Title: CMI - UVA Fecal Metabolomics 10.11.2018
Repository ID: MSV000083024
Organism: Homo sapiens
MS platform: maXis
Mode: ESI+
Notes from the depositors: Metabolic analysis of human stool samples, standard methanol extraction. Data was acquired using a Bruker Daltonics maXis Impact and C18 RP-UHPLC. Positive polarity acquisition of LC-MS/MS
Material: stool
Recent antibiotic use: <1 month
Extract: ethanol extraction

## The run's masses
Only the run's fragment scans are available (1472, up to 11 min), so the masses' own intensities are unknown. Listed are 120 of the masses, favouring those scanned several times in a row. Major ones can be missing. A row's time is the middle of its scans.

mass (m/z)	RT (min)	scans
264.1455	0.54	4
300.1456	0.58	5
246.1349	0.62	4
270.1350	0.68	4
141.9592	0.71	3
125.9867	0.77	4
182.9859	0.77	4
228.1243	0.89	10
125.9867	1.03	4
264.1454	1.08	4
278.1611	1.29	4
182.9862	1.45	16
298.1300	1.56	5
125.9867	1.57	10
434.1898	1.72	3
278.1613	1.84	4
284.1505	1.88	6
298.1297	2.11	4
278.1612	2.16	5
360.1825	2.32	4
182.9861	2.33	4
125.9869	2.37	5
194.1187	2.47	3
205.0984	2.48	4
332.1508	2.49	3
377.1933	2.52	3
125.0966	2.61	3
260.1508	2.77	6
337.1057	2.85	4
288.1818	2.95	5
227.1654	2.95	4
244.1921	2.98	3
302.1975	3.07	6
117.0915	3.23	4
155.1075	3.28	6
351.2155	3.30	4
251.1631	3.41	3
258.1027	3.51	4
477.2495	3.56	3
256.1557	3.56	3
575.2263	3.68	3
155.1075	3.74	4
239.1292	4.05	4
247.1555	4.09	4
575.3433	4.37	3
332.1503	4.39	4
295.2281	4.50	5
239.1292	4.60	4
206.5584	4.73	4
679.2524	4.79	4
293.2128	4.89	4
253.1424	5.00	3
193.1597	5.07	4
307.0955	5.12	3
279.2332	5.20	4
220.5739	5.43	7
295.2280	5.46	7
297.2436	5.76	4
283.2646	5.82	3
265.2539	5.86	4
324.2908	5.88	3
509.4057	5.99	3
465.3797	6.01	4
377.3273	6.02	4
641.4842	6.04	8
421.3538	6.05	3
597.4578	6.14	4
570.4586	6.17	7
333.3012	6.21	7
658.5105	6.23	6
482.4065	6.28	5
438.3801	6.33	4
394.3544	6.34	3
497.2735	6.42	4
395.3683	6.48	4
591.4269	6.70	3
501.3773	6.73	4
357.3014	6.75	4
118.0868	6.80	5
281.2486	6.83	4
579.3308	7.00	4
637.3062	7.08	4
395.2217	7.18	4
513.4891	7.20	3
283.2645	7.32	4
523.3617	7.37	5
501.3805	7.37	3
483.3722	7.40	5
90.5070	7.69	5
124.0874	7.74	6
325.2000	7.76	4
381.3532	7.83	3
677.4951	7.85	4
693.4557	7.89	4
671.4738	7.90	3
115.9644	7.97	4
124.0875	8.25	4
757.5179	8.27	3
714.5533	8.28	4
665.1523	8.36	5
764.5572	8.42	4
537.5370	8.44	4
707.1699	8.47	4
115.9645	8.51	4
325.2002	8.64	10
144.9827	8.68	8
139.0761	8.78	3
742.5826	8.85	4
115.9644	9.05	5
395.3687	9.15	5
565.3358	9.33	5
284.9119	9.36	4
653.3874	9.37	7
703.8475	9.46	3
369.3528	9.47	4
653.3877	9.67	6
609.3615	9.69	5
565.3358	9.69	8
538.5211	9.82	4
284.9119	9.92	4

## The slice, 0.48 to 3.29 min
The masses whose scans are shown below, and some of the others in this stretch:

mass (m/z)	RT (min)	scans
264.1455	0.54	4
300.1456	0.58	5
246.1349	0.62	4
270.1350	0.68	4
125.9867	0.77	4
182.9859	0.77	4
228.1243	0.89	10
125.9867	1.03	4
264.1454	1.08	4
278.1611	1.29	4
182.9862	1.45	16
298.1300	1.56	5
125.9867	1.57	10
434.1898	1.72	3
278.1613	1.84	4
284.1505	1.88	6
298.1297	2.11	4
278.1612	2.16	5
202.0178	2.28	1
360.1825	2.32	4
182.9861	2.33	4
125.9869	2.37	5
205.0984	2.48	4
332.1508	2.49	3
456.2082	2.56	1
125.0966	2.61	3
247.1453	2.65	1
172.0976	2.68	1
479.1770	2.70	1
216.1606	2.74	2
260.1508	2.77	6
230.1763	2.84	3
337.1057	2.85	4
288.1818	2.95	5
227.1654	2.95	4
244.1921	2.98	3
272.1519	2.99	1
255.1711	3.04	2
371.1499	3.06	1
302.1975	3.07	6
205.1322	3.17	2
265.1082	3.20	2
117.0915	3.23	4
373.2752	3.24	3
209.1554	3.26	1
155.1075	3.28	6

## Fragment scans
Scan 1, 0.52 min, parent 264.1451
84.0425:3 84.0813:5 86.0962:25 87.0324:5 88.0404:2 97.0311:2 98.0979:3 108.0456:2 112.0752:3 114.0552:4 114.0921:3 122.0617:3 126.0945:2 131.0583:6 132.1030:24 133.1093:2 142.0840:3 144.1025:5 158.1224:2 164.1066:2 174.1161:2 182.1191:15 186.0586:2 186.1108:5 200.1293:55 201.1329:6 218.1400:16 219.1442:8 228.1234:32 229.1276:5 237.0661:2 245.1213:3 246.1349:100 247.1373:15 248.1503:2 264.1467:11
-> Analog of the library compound (CC(C)CC(NC(C=O)C(O)C(O)C(O)CO)C(=O)O); mass difference -30.0106, -CH2O. (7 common, 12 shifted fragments) Formula C11H21NO6, [M+H]+. Treat the relationship as a lead only.

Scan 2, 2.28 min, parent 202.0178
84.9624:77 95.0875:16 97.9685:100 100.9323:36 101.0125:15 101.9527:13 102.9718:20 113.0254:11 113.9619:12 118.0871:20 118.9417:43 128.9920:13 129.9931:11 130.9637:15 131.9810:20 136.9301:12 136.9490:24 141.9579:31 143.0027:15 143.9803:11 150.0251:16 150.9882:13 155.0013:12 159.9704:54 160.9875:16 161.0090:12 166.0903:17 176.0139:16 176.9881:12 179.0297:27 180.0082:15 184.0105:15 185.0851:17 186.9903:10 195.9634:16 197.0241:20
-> Precursor loses C3H6 to 159.9704.

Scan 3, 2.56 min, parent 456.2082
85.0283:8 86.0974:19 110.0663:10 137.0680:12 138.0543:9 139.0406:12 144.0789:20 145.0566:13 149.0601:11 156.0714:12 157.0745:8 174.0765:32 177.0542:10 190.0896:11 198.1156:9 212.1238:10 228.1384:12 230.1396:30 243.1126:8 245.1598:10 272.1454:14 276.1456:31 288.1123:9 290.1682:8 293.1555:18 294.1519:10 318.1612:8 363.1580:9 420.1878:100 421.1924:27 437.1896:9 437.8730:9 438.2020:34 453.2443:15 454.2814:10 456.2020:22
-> Precursor loses 2 H2O to 420.1878, C6H12O6 to 276.1456. By mass alone: 86.0974 C5H12N+, 85.0283 C4H5O2+.

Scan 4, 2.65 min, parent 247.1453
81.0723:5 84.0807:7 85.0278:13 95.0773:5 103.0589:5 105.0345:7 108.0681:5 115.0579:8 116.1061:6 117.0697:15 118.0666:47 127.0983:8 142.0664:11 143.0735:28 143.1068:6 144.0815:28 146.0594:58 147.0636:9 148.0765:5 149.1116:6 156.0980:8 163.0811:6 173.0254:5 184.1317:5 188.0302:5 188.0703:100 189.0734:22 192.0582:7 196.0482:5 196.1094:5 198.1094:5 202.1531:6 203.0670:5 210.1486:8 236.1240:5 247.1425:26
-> Composition C14H19N2O2+; not identified further.

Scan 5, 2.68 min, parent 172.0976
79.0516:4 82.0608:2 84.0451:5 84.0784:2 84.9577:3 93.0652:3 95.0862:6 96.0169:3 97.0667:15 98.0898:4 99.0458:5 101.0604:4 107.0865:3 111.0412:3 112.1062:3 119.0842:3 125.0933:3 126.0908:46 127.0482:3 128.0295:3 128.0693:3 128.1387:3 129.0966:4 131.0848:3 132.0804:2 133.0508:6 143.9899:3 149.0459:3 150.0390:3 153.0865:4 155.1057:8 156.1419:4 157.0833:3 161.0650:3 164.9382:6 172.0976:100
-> Ion formula probably C8H14NO3+.

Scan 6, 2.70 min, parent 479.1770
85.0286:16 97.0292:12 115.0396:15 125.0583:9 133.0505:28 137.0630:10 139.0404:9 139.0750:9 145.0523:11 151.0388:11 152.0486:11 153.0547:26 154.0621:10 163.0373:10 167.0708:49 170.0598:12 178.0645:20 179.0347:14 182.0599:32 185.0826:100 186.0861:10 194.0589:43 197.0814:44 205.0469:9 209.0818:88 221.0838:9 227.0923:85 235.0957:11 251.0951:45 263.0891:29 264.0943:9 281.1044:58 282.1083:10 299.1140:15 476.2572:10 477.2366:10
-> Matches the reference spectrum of Kelampayoside A. Formula C20H30O13, ion [M+H]+, structure COc1cc(OC2OC(COC3OCC(O)(CO)C3O)C(O)C(O)C2O)cc(OC)c1OC. Alternative with the same formula: 2-[(3,4,5-trihydroxyoxan-2-yl)oxymethyl]-6-(3,4,5-trimethoxyphenoxy)oxane-3,4,5-triol (COc1cc(OC2OC(COC3OCC(O)C(O)C3O)C(O)C(O)C2O)cc(OC)c1OC).

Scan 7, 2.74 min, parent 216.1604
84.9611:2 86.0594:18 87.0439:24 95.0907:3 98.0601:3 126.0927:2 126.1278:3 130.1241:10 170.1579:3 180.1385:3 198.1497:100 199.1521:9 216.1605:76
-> C11H22NO3+; most likely C11H21NO3 as [M+H]+. No structure assigned. Class: Carboxylic acids and derivatives.

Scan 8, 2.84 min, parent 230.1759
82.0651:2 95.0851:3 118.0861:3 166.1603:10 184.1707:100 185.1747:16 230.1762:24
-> Composition C12H24NO3+; not identified further. Class: Carboxylic acids and derivatives.

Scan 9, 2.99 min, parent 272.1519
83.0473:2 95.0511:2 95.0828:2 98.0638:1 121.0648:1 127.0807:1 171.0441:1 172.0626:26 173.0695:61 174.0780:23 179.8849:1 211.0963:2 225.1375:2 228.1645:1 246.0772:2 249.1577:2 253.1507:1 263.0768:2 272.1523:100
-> Likely 1,N6-4-Oxo-(2E)-nonenal-adenine, CCCCCC(=O)Cc1cnc2c3[nH]cnc3ncn12 (C14H17N5O, [M+H]+).
Chance of each structure for C14H17N5O [M+H]+: 1,N6-4-Oxo-(2E)-nonenal-adenine, CCCCCC(=O)Cc1cnc2c3[nH]cnc3ncn12, p=0.74; none of these, p=0.26

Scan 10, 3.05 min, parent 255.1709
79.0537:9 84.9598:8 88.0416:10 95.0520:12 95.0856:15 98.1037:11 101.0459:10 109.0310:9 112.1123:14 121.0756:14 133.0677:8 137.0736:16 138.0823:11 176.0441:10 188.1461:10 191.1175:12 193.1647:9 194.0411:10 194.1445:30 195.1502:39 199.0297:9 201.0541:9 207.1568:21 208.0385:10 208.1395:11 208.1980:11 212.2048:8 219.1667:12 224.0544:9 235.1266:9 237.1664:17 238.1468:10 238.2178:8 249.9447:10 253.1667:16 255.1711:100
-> Ion formula probably C13H23N2O3+.

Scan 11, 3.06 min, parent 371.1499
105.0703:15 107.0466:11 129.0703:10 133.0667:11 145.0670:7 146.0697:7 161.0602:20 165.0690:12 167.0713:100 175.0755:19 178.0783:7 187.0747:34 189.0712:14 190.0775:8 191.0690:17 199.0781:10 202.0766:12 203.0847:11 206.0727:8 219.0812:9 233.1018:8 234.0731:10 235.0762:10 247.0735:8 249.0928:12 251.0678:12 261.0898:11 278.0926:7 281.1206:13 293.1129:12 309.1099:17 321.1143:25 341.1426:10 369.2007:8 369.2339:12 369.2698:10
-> Composition C21H23O6+; not identified further.

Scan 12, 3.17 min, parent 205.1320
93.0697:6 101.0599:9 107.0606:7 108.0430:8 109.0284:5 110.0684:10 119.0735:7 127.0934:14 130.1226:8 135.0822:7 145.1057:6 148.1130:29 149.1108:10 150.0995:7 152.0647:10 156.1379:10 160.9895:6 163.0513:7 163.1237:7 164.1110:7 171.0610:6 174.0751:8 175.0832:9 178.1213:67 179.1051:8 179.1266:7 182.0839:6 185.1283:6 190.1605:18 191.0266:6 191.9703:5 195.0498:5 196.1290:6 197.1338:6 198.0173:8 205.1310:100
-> C10H18N2NaO+; most likely C10H18N2O as [M+Na]+. No structure assigned. This ion alone may not settle the call.

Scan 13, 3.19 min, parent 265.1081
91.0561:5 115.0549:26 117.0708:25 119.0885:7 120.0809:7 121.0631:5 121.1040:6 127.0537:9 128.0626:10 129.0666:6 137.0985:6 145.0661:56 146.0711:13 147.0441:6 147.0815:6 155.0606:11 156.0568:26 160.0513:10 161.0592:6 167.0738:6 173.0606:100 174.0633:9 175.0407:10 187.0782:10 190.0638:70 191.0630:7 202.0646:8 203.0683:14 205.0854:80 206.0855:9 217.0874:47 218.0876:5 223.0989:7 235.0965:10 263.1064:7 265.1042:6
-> Composition C14H17O5+; not identified further.
Chance of each structure for C14H16O5 [M+H]+: COC(=O)C=CC=Cc1cc(OC)c(O)c(OC)c1, p=0.13; none of these, p=0.87

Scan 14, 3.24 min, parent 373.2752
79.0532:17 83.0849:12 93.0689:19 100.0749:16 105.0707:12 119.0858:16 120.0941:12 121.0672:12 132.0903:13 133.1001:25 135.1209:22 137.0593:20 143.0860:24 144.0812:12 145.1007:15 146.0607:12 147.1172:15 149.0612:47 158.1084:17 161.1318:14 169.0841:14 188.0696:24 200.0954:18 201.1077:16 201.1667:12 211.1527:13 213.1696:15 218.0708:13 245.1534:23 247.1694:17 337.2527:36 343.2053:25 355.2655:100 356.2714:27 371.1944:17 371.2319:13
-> Precursor loses H2O to 355.2655, 2 H2O to 337.2527. By mass alone: 147.1172 C11H15+, 144.0812 C10H10N+, 143.0860 C11H11+, 119.0858 C9H11+, 105.0707 C8H9+.

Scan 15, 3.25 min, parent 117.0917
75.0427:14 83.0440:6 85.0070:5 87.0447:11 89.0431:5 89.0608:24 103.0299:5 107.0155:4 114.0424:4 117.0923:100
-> Composition C6H13O2+; not identified further. This scan alone may not settle the call.

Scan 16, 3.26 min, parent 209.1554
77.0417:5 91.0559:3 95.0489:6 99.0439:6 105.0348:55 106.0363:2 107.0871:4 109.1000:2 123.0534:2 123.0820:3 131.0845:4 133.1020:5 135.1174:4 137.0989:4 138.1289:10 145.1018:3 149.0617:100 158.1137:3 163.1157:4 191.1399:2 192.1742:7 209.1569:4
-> Composition C13H21O2+; not identified further. This scan alone may not settle the call. Some main peaks are unassigned, so the spectrum may be mixed.

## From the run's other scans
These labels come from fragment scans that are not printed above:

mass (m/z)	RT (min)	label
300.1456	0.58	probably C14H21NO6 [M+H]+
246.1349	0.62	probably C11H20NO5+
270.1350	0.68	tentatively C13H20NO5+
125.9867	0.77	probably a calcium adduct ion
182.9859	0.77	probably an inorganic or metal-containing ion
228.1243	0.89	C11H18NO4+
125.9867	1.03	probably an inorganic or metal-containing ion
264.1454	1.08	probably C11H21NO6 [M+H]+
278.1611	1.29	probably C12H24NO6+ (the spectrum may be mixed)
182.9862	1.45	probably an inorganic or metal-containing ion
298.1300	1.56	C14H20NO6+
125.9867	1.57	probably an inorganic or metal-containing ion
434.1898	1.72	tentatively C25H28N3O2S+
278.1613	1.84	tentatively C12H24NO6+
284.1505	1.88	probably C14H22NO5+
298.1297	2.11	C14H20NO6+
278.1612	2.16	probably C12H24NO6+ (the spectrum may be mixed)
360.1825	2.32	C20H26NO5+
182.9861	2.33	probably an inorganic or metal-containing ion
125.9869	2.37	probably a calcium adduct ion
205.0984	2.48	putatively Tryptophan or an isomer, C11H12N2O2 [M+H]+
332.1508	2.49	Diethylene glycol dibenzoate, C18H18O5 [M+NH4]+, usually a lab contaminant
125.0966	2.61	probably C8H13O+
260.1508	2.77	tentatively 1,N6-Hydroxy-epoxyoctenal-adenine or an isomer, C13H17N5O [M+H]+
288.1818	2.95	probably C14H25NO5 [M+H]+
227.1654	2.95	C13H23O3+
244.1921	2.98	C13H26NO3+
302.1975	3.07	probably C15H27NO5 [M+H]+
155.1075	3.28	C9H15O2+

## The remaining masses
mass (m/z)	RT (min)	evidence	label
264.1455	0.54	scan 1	probably C11H21NO6 [M+H]+
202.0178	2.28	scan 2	unknown
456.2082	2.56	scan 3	unknown
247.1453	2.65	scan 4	C14H19N2O2+
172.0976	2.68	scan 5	tentatively C8H14NO3+
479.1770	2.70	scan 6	putatively Kelampayoside A or an isomer, C20H30O13 [M+H]+
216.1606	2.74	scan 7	probably C11H21NO3 [M+H]+
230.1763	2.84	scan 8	C12H24NO3+
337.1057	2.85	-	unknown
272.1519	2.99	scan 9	likely 1,N6-4-Oxo-(2E)-nonenal-adenine, C14H17N5O [M+H]+
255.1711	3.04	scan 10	tentatively C13H23N2O3+
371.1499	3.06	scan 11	C21H23O6+
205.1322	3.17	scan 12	probably C10H18N2O [M+Na]+
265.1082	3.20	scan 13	C14H17O5+
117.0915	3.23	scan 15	probably C6H13O2+
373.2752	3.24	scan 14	unknown
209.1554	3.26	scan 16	probably C13H21O2+ (the spectrum may be mixed)